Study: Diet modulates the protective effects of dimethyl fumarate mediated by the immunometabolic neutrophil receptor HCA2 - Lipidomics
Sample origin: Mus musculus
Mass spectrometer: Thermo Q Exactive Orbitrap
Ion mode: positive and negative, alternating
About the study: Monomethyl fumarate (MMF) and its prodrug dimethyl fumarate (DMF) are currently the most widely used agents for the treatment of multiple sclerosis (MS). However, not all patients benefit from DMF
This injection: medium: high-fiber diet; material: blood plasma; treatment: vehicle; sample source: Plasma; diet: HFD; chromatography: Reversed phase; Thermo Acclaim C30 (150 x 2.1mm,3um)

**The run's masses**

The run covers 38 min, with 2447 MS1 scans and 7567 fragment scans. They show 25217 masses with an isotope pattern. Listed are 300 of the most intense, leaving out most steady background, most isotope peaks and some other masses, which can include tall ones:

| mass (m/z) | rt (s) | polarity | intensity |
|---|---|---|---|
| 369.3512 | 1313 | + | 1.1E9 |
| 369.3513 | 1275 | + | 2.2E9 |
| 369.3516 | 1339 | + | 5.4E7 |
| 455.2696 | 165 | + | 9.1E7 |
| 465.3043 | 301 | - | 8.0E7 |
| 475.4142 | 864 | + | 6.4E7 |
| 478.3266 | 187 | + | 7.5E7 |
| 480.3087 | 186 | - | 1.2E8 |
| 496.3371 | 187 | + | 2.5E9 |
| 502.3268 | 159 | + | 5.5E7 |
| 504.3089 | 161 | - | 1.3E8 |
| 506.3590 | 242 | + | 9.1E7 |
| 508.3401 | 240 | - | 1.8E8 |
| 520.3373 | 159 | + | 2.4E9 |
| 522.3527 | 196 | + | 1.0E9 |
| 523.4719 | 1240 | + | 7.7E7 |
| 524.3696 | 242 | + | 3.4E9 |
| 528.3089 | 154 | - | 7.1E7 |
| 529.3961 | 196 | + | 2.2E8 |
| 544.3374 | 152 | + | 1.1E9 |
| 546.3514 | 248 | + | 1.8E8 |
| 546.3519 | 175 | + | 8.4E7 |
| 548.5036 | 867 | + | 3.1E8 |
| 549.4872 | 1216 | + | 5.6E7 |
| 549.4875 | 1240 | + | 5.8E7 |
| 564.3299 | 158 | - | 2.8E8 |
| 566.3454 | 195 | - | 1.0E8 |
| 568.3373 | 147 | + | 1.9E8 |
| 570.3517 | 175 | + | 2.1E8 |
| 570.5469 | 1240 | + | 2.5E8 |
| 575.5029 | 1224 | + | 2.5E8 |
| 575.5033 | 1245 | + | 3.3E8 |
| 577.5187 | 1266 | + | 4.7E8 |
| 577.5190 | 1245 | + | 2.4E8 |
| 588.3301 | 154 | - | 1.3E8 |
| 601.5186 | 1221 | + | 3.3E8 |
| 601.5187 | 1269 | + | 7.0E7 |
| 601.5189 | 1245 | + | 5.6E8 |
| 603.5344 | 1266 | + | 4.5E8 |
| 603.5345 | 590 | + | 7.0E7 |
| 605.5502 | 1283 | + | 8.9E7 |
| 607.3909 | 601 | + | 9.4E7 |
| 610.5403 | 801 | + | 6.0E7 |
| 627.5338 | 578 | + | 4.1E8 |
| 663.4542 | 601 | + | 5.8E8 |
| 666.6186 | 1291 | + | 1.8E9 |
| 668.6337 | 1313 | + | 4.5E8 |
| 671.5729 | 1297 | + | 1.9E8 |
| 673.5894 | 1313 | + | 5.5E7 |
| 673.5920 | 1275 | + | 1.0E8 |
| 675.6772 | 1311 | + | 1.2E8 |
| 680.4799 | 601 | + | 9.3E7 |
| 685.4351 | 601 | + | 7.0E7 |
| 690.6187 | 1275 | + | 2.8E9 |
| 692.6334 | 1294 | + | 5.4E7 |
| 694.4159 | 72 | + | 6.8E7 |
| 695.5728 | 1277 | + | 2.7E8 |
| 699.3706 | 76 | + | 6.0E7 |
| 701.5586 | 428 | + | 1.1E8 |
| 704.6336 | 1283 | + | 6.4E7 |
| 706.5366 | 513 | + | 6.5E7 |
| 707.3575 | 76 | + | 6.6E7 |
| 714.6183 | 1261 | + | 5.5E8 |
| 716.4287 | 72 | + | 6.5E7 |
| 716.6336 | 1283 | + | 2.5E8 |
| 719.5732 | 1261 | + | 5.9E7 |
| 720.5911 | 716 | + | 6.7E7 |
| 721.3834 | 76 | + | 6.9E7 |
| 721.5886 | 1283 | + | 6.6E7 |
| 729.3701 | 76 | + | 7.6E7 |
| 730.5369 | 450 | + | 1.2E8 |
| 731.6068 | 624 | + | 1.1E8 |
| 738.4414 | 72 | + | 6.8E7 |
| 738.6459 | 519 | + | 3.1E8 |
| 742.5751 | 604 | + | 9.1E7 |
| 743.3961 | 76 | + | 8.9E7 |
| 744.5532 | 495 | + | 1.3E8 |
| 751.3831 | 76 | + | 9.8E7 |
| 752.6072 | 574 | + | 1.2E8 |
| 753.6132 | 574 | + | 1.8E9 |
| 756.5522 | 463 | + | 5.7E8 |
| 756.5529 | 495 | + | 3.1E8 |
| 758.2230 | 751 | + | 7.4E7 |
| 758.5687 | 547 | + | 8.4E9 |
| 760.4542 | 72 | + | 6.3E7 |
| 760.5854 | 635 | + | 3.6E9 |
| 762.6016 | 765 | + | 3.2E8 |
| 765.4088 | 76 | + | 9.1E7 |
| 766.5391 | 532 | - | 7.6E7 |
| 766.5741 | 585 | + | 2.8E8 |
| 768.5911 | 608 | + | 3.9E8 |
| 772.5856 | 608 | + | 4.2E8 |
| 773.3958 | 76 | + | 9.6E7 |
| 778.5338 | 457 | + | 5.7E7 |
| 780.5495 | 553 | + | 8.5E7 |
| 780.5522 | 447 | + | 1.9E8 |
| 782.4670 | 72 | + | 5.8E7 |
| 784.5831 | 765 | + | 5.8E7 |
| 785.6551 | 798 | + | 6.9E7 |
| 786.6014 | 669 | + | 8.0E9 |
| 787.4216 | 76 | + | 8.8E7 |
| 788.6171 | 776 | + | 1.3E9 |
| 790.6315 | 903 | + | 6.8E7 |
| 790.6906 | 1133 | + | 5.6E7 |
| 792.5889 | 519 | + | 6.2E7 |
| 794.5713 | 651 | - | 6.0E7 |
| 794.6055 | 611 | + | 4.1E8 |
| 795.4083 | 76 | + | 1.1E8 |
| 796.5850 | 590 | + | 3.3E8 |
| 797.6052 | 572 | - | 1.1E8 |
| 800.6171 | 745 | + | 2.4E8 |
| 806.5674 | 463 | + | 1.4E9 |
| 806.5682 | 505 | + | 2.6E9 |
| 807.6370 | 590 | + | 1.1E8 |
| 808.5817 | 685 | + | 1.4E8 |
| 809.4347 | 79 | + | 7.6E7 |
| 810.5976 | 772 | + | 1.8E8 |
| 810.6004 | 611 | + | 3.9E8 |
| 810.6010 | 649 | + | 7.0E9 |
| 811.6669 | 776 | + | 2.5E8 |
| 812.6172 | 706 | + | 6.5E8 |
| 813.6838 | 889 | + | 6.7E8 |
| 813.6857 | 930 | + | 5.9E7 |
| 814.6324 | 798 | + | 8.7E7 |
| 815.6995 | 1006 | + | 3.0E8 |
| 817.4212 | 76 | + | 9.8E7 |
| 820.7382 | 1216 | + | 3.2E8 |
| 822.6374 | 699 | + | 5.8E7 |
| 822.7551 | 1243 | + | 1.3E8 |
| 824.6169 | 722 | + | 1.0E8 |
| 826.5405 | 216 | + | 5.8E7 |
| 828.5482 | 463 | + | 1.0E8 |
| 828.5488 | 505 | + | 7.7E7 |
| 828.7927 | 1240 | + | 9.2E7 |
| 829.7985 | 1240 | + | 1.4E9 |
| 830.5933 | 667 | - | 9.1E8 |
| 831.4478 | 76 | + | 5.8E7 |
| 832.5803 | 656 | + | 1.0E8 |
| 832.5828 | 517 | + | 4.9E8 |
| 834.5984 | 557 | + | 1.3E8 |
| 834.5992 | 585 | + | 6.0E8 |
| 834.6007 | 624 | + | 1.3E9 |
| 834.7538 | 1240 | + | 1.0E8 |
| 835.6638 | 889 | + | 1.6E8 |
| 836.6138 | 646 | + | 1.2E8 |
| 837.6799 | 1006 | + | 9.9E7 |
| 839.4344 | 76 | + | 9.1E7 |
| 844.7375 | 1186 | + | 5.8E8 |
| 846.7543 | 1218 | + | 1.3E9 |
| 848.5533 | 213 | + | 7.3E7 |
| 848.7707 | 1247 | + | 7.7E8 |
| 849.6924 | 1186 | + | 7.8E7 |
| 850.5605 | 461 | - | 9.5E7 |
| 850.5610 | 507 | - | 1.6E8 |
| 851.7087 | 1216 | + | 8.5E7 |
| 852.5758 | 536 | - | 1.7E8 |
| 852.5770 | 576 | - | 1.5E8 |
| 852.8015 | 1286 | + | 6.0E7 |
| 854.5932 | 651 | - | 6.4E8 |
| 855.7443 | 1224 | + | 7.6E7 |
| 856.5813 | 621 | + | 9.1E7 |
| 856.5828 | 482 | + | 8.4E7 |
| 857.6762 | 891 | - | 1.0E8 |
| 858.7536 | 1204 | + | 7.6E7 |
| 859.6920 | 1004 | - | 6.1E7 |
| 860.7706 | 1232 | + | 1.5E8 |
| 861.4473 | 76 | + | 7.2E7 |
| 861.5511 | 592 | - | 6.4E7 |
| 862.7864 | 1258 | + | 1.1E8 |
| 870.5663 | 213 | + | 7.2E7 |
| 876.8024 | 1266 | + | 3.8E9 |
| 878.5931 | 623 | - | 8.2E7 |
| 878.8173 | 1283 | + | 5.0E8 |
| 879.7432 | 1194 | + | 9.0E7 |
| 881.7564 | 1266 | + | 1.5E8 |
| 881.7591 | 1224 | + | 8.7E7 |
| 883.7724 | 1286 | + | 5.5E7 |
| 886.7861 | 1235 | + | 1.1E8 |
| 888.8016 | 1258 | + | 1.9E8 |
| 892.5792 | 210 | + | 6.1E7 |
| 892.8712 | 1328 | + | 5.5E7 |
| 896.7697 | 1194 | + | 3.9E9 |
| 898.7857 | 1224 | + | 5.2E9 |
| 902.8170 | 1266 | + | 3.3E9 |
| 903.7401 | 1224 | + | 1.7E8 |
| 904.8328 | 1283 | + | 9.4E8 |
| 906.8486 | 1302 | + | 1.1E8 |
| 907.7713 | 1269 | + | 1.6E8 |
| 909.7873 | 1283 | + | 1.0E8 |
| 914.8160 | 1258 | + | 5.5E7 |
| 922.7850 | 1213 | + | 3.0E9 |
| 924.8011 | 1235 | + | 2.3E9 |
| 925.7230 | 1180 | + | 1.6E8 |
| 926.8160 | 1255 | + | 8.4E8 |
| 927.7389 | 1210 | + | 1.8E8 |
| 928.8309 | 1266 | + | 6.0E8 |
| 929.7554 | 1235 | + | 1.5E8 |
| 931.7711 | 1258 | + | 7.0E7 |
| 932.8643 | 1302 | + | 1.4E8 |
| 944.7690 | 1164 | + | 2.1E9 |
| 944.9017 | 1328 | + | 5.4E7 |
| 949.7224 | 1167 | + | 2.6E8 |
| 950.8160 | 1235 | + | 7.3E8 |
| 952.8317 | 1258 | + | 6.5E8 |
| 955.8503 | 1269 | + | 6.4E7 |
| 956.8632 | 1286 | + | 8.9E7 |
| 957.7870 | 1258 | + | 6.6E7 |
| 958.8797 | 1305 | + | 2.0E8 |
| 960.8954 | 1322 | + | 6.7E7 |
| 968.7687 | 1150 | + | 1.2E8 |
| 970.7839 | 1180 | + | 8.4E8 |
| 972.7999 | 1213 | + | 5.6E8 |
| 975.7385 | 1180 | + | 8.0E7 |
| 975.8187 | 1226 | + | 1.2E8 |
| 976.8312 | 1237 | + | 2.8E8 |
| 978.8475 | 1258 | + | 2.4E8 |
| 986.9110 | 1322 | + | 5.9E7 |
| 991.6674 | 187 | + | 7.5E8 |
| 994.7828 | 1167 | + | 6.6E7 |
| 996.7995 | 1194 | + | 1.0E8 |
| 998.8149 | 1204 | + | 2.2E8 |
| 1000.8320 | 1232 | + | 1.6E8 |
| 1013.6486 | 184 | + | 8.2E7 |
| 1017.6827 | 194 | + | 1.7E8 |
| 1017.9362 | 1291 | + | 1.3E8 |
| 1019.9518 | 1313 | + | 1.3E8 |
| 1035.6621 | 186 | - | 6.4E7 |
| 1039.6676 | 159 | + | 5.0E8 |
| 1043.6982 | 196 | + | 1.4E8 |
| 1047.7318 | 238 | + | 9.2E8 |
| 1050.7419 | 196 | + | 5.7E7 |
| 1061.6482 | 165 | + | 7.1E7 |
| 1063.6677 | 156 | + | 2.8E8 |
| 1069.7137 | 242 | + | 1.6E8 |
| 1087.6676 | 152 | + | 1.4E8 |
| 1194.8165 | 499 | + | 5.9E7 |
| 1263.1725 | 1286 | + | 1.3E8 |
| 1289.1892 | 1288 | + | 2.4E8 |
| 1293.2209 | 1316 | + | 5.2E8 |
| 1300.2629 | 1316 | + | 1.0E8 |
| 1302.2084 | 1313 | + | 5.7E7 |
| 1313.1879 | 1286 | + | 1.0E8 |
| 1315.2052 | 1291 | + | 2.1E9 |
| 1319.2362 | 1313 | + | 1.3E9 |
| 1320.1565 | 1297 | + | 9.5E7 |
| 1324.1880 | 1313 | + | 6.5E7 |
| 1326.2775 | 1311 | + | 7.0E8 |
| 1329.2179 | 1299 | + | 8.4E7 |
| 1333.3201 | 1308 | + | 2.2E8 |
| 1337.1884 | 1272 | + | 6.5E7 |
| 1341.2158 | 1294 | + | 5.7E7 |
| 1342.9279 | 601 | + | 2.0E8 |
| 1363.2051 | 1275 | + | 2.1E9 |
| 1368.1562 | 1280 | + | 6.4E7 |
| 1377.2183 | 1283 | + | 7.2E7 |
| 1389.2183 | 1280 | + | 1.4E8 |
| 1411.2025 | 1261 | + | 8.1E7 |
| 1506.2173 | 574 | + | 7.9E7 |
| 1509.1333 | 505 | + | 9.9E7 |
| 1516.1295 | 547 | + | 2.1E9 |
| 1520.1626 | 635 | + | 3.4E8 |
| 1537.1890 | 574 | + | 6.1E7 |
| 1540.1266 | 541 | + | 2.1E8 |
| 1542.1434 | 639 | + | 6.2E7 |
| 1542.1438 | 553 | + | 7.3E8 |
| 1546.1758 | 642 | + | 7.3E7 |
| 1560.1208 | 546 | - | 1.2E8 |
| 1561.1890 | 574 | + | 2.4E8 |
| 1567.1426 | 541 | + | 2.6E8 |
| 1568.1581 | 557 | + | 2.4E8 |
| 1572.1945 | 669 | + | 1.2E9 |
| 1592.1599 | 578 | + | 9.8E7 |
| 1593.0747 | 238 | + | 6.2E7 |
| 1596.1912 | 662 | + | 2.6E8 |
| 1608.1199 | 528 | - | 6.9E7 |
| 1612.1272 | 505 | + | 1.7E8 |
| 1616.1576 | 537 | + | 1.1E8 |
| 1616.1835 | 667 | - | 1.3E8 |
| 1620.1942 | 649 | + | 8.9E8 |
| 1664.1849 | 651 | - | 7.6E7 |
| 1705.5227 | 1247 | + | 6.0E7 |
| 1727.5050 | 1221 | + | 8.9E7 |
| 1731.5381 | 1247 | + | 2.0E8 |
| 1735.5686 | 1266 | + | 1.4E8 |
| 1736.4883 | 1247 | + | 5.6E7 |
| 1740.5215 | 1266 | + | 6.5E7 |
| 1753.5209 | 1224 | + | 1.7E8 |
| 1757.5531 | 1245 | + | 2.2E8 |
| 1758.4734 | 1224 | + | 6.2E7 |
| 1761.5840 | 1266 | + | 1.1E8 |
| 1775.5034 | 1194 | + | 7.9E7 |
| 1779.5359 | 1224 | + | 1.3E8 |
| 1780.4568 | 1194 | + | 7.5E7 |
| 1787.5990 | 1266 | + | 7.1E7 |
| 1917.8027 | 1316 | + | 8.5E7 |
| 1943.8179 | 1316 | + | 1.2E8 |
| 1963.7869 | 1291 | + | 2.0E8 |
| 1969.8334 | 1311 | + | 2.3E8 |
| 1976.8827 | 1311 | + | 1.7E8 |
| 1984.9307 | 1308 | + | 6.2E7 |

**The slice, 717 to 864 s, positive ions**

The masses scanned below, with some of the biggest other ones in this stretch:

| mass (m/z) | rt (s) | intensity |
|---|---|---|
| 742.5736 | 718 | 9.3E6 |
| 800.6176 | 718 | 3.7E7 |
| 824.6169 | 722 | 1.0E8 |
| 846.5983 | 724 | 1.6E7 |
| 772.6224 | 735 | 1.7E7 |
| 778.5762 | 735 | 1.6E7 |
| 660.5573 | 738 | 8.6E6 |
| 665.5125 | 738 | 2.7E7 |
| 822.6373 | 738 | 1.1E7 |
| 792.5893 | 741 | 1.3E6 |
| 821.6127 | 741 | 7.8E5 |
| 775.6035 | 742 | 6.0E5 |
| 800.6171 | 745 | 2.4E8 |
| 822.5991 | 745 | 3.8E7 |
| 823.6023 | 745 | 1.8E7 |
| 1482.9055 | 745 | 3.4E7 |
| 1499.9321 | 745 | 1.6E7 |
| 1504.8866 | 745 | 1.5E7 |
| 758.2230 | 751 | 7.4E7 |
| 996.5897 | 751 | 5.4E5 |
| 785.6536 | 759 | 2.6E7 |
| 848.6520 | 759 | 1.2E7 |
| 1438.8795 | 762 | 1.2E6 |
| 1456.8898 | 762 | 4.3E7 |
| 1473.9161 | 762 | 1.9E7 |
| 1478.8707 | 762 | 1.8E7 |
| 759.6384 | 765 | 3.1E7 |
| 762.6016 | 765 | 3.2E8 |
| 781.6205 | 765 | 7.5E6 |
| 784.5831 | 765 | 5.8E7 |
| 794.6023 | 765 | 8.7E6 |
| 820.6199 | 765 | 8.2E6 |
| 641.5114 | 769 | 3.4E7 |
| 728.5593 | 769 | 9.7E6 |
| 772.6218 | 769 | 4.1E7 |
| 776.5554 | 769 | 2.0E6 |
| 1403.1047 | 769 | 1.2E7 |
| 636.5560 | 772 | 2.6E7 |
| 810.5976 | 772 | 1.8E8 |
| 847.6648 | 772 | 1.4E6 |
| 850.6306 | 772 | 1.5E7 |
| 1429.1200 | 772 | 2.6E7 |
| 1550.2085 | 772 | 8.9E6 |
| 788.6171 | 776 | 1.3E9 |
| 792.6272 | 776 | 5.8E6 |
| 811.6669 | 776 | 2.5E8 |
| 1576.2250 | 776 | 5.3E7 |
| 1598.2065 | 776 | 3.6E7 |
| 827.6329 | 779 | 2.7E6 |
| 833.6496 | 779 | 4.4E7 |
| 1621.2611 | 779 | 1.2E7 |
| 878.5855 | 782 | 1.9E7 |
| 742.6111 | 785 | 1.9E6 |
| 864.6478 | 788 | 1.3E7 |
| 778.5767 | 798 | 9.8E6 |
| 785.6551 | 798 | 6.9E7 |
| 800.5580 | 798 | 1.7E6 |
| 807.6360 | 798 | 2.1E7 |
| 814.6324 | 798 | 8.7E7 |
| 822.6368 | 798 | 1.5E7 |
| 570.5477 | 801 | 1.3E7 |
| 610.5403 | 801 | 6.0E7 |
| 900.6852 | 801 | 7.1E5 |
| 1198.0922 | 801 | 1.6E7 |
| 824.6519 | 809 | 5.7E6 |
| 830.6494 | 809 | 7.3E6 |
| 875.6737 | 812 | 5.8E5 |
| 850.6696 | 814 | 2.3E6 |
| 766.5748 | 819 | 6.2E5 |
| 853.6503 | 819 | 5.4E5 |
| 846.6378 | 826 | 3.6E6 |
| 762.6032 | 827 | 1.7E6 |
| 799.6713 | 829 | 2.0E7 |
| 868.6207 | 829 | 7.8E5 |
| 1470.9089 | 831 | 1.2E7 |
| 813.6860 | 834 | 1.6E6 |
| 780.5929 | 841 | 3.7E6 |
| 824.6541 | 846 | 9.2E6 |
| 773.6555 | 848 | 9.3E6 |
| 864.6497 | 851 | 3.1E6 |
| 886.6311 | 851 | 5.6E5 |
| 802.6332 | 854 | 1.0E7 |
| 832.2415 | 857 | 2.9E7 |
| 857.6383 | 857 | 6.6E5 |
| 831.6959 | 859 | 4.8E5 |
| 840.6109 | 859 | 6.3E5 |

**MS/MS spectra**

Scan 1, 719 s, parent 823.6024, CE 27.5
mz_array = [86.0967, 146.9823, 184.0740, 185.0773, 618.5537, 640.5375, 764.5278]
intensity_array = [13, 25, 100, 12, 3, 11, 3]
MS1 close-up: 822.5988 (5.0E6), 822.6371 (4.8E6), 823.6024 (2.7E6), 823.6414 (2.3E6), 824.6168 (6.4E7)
Tentative composition C46H84N2O8P+. This ion alone may not settle the call.
Peak formulas, by exact mass: 184.0740: C5H15NO4P+; 86.0967: C5H12N+

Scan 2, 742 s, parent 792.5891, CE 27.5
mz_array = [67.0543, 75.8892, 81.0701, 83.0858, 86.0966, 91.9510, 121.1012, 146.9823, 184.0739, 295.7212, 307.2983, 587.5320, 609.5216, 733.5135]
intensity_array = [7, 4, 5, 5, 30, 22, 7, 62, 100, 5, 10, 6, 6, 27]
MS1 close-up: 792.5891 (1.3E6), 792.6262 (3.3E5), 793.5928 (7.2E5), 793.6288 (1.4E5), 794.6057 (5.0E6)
Tentative composition C44H84NNaO7P+. Class: Glycerophospholipids.
Peak formulas, by exact mass: 733.5135: C41H75NaO7P+ loss of C3H9N; 146.9823: C2H5NaO4P+; 121.1012: C9H13+; 86.0966: C5H12N+; 83.0858: C6H11+; 81.0701: C6H9+; 67.0543: C5H7+

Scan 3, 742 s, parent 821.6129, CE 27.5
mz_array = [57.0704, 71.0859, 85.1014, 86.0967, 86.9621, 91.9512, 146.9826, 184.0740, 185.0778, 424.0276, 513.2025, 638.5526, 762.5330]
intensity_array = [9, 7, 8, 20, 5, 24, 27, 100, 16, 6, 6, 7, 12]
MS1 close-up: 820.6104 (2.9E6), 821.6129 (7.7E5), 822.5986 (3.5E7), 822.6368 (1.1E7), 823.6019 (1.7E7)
By mass alone: 86.0967 C5H12N+, 85.1014 C6H13+, 71.0859 C5H11+, 57.0704 C4H9+.

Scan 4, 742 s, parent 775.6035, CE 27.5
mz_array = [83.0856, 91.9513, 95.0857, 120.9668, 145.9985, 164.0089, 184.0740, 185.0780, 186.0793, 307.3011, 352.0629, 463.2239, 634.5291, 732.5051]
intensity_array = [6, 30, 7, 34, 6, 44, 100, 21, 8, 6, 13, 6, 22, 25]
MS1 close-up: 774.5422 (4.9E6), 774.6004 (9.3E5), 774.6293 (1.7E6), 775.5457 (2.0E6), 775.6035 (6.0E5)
By mass alone: 95.0857 C7H11+, 83.0856 C6H11+. The spectrum may be mixed.

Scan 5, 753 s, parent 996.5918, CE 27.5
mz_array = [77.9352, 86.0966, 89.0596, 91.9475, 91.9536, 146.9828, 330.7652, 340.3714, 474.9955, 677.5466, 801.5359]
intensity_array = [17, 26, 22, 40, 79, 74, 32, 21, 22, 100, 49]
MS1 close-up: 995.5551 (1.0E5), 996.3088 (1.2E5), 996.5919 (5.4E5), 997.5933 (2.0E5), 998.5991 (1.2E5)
By mass alone: 89.0596 C4H9O2+, 86.0966 C5H12N+. Commonly read as 89.0596 (polyethylene glycol unit), 86.0966 (leucine or isoleucine immonium), though other structures fit.

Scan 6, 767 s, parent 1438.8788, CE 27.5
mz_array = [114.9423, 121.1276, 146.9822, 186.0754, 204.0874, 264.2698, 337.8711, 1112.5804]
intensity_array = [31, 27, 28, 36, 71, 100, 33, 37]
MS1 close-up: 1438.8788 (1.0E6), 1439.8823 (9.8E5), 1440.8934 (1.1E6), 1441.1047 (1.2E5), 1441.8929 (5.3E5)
Tentative composition C71H128N3O26+.
Structure candidates for C71H127N3O26 [M+H]+, most likely first: GM2 d18:1/22:1, CCCCCCCCC=CCCCCCCCCCCCC(=O)NC(COC1OC(CO)C(OC2OC(CO)C(OC3OC(CO)C(O)C(O)C3NC(C)=O)C(OC3(C(=O)O)CC(O)C(NC(C)=O)C(C(O)C(O)CO)O3)C2O)C(O)C1O)C(O)C=CCCCCCCCCCCCCC, p=0.17; GM2 d20:0/20:2, CCCCCC=CCC=CCCCCCCCCCC(=O)NC(COC1OC(CO)C(OC2OC(CO)C(OC3OC(CO)C(O)C(O)C3NC(C)=O)C(OC3(C(=O)O)CC(O)C(NC(C)=O)C(C(O)C(O)CO)O3)C2O)C(O)C1O)C(O)CCCCCCCCCCCCCCCCC, p=0.07; GM2 d18:0/22:2, CCCCCC=CCC=CCCCCCCCCCCCC(=O)NC(COC1OC(CO)C(OC2OC(CO)C(OC3OC(CO)C(O)C(O)C3NC(C)=O)C(OC3(C(=O)O)CC(O)C(NC(C)=O)C(C(O)C(O)CO)O3)C2O)C(O)C1O)C(O)CCCCCCCCCCCCCCC, p=0.06; GM2 d20:1/20:1, CCCCCCCCC=CCCCCCCCCCC(=O)NC(COC1OC(CO)C(OC2OC(CO)C(OC3OC(CO)C(O)C(O)C3NC(C)=O)C(OC3(C(=O)O)CC(O)C(NC(C)=O)C(C(O)C(O)CO)O3)C2O)C(O)C1O)C(O)C=CCCCCCCCCCCCCCCC, p=0.04; something else, p=0.66
Peak formulas, by exact mass: 264.2698: C18H34N+; 204.0874: C8H14NO5+; 186.0754: C8H12NO4+

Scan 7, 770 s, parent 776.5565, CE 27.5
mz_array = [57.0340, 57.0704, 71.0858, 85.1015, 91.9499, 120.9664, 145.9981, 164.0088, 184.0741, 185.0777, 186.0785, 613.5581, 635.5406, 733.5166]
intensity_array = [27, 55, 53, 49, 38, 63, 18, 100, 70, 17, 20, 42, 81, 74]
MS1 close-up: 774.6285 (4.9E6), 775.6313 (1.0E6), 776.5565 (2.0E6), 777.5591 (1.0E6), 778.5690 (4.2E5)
Tentative composition C43H80NNaO7P+.
Peak formulas, by exact mass: 733.5166: C41H75NaO7P+ loss of C2H5N; 164.0088: C2H8NNaO4P+; 145.9981: C2H6NNaO3P+; 85.1015: C6H13+; 71.0858: C5H11+; 57.0704: C4H9+; 57.0340: C3H5O+

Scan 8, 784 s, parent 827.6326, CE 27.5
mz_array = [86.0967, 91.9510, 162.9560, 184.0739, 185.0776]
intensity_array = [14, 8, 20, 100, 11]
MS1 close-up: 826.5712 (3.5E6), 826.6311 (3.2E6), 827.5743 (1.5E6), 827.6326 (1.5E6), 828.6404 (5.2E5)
Probably PC 38:4, C46H84NO8P, as [M+NH4]+. This ion alone may not settle the call. The spectrum may be mixed.
Peak formulas, by exact mass: 184.0739: C5H15NO4P+; 86.0967: C5H12N+

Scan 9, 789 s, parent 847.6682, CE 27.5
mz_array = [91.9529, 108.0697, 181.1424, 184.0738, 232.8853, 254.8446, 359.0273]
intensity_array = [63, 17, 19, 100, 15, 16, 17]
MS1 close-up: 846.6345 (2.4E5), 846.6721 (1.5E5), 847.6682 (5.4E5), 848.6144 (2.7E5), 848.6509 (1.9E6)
Tentative composition C50H92N2O6P+.

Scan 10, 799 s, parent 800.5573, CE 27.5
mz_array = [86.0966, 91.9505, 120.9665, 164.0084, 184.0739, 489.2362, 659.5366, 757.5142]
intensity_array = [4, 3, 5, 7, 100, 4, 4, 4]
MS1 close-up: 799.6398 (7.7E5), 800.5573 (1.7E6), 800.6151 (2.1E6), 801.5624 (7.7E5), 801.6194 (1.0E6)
Probably PC 34:0, C42H84NO8P, as [M+K]+. This ion alone may not settle the call. The spectrum may be mixed.
Peak formulas, by exact mass: 757.5142: C40H79KO8P+ loss of C2H5N; 86.0966: C5H12N+

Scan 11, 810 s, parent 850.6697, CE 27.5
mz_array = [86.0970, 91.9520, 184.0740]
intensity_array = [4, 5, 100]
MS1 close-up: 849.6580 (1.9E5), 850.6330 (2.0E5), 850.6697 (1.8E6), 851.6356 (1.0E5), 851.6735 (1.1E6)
C50H93NO7P+; most likely C50H92NO7P as [M+H]+. No structure assigned.
Peak formulas, by exact mass: 184.0740: C5H15NO4P+

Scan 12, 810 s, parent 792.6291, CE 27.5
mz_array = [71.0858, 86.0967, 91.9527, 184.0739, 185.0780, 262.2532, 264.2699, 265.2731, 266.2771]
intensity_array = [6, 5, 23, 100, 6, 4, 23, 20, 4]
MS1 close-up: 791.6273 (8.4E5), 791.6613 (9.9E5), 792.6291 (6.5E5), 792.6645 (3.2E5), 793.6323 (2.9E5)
By mass alone: 86.0967 C5H12N+, 71.0858 C5H11+.

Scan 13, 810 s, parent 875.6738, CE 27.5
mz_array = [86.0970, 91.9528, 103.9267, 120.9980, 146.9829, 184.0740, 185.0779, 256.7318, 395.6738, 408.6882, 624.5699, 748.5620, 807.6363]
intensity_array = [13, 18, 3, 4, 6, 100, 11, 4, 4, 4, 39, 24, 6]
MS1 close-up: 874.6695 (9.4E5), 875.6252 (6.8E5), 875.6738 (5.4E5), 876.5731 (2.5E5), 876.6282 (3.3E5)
Probably PC O-44:7, C52H92NO7P, as [M+H]+. The selected precursor is its M+1 isotope peak. The spectrum may be mixed.

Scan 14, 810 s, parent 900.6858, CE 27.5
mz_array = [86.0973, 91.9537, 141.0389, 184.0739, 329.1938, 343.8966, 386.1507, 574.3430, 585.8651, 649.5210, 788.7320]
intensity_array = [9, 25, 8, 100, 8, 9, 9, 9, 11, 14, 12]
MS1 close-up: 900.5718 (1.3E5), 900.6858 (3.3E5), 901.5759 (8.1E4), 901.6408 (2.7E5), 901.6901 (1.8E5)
C54H95NO7P+; most likely C54H94NO7P as [M+H]+. No structure assigned.
Peak formulas, by exact mass: 184.0739: C5H15NO4P+; 86.0973: C5H12N+

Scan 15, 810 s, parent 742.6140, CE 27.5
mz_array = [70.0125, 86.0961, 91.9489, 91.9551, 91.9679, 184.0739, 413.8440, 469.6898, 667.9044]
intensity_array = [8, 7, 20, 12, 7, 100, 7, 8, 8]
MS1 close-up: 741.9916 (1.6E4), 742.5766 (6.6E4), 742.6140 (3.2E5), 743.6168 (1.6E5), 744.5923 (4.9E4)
Tentative composition C43H85NO6P+. This ion alone may not settle the call.
Peak formulas, by exact mass: 184.0739: C5H15NO4P+; 86.0961: C5H12N+

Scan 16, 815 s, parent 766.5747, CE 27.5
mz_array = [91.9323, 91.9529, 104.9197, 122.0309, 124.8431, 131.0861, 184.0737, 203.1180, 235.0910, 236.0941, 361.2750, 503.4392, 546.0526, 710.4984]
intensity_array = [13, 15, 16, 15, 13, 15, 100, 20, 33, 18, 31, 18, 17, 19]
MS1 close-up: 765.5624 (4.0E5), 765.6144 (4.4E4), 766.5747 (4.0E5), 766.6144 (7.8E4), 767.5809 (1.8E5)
ether phosphatidylcholine; PC O-36:5; C44H80NO7P; [M+H]+.
Peak formulas, by exact mass: 361.2750: C23H37O3+; 236.0941: C12H14NO4+; 184.0737: C5H15NO4P+; 131.0861: C10H11+

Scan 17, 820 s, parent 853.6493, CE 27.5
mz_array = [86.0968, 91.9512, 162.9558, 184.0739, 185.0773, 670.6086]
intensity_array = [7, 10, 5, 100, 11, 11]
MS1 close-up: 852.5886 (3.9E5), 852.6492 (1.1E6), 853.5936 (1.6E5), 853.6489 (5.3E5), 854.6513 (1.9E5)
Tentative composition C48H90N2O8P+. This ion alone may not settle the call.
Peak formulas, by exact mass: 184.0739: C5H15NO4P+; 86.0968: C5H12N+

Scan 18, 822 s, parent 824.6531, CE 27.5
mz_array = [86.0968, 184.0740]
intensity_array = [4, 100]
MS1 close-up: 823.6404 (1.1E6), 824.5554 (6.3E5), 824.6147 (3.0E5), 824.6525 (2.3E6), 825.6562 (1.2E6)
ether phosphatidylcholine; PC O-40:4; C48H90NO7P; [M+H]+.
Peak formulas, by exact mass: 184.0740: C5H15NO4P+

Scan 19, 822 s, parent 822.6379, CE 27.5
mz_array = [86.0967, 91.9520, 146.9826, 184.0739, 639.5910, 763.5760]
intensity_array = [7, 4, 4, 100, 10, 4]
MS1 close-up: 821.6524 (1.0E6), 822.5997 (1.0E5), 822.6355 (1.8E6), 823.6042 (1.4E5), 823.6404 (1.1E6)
C48H89NO7P+; most likely C48H88NO7P as [M+H]+. No structure assigned. Class: Glycerophospholipids.
Peak formulas, by exact mass: 184.0739: C5H15NO4P+; 86.0967: C5H12N+

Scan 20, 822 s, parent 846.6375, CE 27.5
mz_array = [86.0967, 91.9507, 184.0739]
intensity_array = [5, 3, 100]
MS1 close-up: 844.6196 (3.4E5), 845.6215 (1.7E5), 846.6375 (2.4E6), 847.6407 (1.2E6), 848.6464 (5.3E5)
C50H89NO7P+; most likely C50H88NO7P as [M+H]+. No structure assigned.
Peak formulas, by exact mass: 184.0739: C5H15NO4P+; 86.0967: C5H12N+

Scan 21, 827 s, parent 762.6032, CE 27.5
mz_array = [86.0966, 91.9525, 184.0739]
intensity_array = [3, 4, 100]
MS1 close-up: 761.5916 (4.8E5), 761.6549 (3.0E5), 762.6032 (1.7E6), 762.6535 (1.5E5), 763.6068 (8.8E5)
Fragments are those of a phosphatidylcholine. Mass fits PC 34:0, C42H84NO8P, as [M+H]+. Only the total of carbons and double bonds is known.
Peak formulas, by exact mass: 184.0739: C5H15NO4P+

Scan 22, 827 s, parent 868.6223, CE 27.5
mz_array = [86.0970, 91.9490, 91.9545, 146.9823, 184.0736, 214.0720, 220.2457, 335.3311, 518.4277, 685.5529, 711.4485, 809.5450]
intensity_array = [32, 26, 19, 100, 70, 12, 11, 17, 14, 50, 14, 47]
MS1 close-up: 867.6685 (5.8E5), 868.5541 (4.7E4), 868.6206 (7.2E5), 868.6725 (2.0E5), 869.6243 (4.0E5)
Appears at about the same time as scan 20, and the two masses fit one molecule, C50H88NO7P, as [M+H]+ there and [M+Na]+ here. Probably PC O-42:7, C50H88NO7P, as [M+Na]+. This ion alone may not settle the call.
Peak formulas, by exact mass: 809.5450: C47H79NaO7P+ loss of C3H9N; 146.9823: C2H5NaO4P+; 86.0970: C5H12N+

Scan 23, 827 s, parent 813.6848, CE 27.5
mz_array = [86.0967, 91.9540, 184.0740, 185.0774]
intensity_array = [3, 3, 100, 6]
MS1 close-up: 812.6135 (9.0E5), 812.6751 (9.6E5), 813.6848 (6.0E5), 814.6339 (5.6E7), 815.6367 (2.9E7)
sphingomyelin; SM 42:2;O2; C47H93N2O6P; [M+H]+.
Peak formulas, by exact mass: 184.0740: C5H15NO4P+

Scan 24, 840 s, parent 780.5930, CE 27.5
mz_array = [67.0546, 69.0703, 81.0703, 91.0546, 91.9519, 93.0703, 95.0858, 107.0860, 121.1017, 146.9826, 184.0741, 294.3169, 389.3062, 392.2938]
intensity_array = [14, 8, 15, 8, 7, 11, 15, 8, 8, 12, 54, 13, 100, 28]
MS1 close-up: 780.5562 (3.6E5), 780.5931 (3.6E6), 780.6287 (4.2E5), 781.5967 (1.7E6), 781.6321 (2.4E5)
The ion is C45H83NO7P+. Class: Glycerophospholipids.
Peak formulas, by exact mass: 389.3062: C25H41O3+; 294.3169: C20H40N+; 184.0741: C5H15NO4P+; 121.1017: C9H13+; 107.0860: C8H11+; 95.0858: C7H11+; 93.0703: C7H9+; 91.0546: C7H7+; 81.0703: C6H9+; 69.0703: C5H9+; 67.0546: C5H7+

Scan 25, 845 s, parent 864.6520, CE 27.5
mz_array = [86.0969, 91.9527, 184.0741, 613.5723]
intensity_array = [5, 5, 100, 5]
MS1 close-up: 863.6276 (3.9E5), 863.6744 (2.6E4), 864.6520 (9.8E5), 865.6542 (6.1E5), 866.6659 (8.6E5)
Fragments are those of a phosphatidylcholine. Mass fits PC 42:5, C50H90NO8P, as [M+H]+.
Peak formulas, by exact mass: 613.5723: C38H78O3P+; 184.0741: C5H15NO4P+; 86.0969: C5H12N+

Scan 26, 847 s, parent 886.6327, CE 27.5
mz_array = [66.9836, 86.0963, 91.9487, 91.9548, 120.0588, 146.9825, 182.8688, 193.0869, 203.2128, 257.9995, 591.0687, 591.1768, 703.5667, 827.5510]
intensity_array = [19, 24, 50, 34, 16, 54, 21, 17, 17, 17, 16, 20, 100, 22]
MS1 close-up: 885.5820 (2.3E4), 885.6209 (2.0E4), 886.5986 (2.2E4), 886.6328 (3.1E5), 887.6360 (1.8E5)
Elutes with scan 25, and the two masses fit one molecule, C50H90NO8P, as [M+H]+ there and [M+Na]+ here. That would make the ion C50H90NNaO8P+.

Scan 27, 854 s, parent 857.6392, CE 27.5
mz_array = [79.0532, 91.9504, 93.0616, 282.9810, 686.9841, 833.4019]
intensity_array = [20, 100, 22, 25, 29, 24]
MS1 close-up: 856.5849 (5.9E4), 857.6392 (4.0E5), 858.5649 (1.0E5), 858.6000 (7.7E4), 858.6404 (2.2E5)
Tentative composition C52H90O7P+. This ion alone may not settle the call. Much of the strong signal is not assigned to this ion.

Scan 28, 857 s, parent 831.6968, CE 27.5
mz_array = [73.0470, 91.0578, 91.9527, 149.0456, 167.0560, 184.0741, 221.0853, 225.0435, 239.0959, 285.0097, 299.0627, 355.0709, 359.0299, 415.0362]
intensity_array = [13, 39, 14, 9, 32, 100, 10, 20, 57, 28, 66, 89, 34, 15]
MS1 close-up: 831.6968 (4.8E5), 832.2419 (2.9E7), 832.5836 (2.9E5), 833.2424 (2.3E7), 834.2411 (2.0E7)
Likely siloxane background ion.

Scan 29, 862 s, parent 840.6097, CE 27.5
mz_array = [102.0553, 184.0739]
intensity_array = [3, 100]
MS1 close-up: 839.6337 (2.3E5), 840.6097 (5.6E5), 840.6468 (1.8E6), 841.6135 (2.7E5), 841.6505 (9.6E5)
Tentative composition C45H88NNaO9P+. This ion alone may not settle the call. The spectrum may be mixed.

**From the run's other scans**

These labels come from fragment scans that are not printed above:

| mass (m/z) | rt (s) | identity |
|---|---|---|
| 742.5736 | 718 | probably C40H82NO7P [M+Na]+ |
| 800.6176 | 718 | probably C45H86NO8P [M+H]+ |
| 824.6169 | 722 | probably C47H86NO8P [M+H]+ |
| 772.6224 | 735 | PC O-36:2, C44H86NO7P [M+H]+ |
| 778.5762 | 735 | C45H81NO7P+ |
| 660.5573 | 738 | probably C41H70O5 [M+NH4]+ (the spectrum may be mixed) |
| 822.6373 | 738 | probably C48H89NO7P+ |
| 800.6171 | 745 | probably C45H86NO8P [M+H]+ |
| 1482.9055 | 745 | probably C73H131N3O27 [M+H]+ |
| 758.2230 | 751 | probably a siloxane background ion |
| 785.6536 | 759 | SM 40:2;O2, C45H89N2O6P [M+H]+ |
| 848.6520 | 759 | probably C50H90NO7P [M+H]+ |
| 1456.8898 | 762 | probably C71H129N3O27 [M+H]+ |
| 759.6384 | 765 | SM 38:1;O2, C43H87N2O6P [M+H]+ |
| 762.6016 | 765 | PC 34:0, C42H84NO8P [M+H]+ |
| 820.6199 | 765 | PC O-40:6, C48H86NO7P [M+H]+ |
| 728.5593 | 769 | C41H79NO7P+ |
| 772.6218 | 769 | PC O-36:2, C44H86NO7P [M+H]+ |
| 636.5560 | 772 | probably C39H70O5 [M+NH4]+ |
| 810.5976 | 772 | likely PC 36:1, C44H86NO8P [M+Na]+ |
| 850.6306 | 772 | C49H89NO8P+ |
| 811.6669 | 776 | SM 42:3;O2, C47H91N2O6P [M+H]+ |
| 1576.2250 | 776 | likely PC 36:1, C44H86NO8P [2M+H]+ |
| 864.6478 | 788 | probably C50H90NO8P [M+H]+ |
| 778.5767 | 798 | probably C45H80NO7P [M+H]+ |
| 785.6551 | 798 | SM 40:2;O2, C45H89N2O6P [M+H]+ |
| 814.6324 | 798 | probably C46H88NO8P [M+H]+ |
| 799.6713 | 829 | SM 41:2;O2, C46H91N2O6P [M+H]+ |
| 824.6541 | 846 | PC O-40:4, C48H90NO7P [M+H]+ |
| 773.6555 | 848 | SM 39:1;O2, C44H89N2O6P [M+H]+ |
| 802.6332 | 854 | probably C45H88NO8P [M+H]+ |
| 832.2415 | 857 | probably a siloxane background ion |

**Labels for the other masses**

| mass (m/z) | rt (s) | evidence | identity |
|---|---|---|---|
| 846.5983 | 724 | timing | probably [M+Na]+ of the molecule that gives 824.6169 (C47H86NO8P) |
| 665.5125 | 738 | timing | probably [M+Na]+ of the molecule that gives 660.5573 (C41H70O5) |
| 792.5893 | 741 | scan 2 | tentatively C44H84NNaO7P+ |
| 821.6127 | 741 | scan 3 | no label |
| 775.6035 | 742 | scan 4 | no label |
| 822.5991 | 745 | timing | probably [M+Na]+ of the molecule that gives 800.6171 (C45H86NO8P) |
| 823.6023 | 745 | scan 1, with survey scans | probably an isotope peak of 822.5991, and not the ion that its scan alone suggests |
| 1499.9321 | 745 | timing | probably [M+NH4]+ of the molecule that gives 1482.9055 (C73H131N3O27) |
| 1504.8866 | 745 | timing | probably [M+Na]+ of the molecule that gives 1482.9055 (C73H131N3O27) |
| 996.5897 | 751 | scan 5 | no label |
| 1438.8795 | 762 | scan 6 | tentatively C71H128N3O26+ |
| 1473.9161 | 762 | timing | probably [M+NH4]+ of the molecule that gives 1456.8898 (C71H129N3O27) |
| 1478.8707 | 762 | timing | probably [M+Na]+ of the molecule that gives 1456.8898 (C71H129N3O27) |
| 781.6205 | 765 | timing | probably [M+Na]+ of the molecule that gives 759.6384 (SM 38:1;O2) |
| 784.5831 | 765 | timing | probably [M+Na]+ of the molecule that gives 762.6016 (PC 34:0) |
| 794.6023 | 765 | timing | probably [M+Na]+ of the molecule that gives 772.6218 (PC O-36:2) |
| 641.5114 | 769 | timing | probably [M+Na]+ of the molecule that gives 636.5560 (C39H70O5) |
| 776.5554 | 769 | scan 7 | tentatively C43H80NNaO7P+ |
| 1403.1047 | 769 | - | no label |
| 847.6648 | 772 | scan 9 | tentatively C50H92N2O6P+ |
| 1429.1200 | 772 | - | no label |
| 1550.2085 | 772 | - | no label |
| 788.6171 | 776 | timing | probably [M+H]+ of the molecule that gives 810.5976 (likely PC 36:1) |
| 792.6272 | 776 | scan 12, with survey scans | probably an isotope peak of 788.6171 |
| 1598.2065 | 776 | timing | probably [2M+Na]+ of the molecule that gives 810.5976 (likely PC 36:1) |
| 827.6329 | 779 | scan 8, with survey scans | probably an isotope peak of 826.6308, and not the ion that its scan alone suggests |
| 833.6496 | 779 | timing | probably [M+Na]+ of the molecule that gives 811.6669 (SM 42:3;O2) |
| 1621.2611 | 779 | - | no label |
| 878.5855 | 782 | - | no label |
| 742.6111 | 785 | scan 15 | tentatively C43H85NO6P+ |
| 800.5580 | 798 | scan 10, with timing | likely PC 34:0, C42H84NO8P [M+K]+ (the spectrum may be mixed), though it may just be [M+Na]+ of the molecule that gives 778.5767 (C45H80NO7P) |
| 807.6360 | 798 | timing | probably [M+Na]+ of the molecule that gives 785.6551 (SM 40:2;O2) |
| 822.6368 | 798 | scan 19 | probably C48H88NO7P [M+H]+ |
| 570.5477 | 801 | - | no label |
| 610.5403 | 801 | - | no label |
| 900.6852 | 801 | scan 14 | probably C54H94NO7P [M+H]+ |
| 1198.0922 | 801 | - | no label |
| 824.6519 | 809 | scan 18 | PC O-40:4, C48H90NO7P [M+H]+ |
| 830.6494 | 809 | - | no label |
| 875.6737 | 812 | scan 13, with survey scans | probably an isotope peak of 874.6689 |
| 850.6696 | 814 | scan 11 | probably C50H92NO7P [M+H]+ |
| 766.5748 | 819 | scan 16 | PC O-36:5, C44H80NO7P [M+H]+ |
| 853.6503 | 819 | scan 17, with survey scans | probably an isotope peak of 852.6486, and not the ion that its scan alone suggests |
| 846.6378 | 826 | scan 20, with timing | probably [M+H]+ of the molecule that gives 868.6207 (likely PC O-42:7) |
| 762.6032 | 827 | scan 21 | PC 34:0, C42H84NO8P [M+H]+ |
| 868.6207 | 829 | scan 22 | likely PC O-42:7, C50H88NO7P [M+Na]+ |
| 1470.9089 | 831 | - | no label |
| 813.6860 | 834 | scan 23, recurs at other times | SM 42:2;O2, C47H93N2O6P [M+H]+ (perhaps background, or a peak's tail) |
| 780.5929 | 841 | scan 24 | C45H83NO7P+ |
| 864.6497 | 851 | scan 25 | PC 42:5, C50H90NO8P [M+H]+ |
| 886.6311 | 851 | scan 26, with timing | probably [M+Na]+ of the molecule that gives 864.6497 (PC 42:5) |
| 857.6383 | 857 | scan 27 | tentatively C52H90O7P+ (the spectrum may be mixed) |
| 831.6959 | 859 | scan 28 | probably a siloxane background ion |
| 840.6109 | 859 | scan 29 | tentatively C45H88NNaO9P+ (the spectrum may be mixed) |

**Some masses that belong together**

- At 722 s, 2 masses probably come from one molecule, C47H86NO8P: 824.6169 [M+H]+ and 846.5983 [M+Na]+.
- At 738 s, 2 masses probably come from one molecule, C41H70O5: 660.5573 [M+NH4]+ and 665.5125 [M+Na]+.
- At 745 s, 2 masses probably come from one molecule, C45H86NO8P: 800.6171 [M+H]+ and 822.5991 [M+Na]+.
- At 745 s, 3 masses probably come from one molecule, C73H131N3O27: 1482.9055 [M+H]+, 1504.8866 [M+Na]+ and 1499.9321 [M+NH4]+.
- At 762 s, 3 masses probably come from one molecule, C71H129N3O27: 1456.8898 [M+H]+, 1478.8707 [M+Na]+ and 1473.9161 [M+NH4]+.
- At 765 s, 2 masses probably come from one molecule, PC 34:0 (C42H84NO8P): 762.6016 [M+H]+ and 784.5831 [M+Na]+.
- At 765 s, 2 masses probably come from one molecule, SM 38:1;O2 (C43H87N2O6P): 759.6384 [M+H]+ and 781.6205 [M+Na]+.
- At 769 s, 2 masses probably come from one molecule, PC O-36:2 (C44H86NO7P): 772.6218 [M+H]+ and 794.6023 [M+Na]+.
- At 772 s, 3 masses probably come from one molecule, likely PC 36:1 (C44H86NO8P): 810.5976 [M+Na]+, 788.6171 [M+H]+ and 1598.2065 [2M+Na]+.
- At 772 s, 2 masses probably come from one molecule, C39H70O5: 636.5560 [M+NH4]+ and 641.5114 [M+Na]+.
- At 776 s, 2 masses probably come from one molecule, SM 42:3;O2 (C47H91N2O6P): 811.6669 [M+H]+ and 833.6496 [M+Na]+.
- At 798 s, 2 masses probably come from one molecule, SM 40:2;O2 (C45H89N2O6P): 785.6551 [M+H]+ and 807.6360 [M+Na]+.
- At 829 s, 2 masses probably come from one molecule, likely PC O-42:7 (C50H88NO7P): 868.6207 [M+Na]+ and 846.6378 [M+H]+.
- At 851 s, 2 masses probably come from one molecule, PC 42:5 (C50H90NO8P): 864.6497 [M+H]+ and 886.6311 [M+Na]+.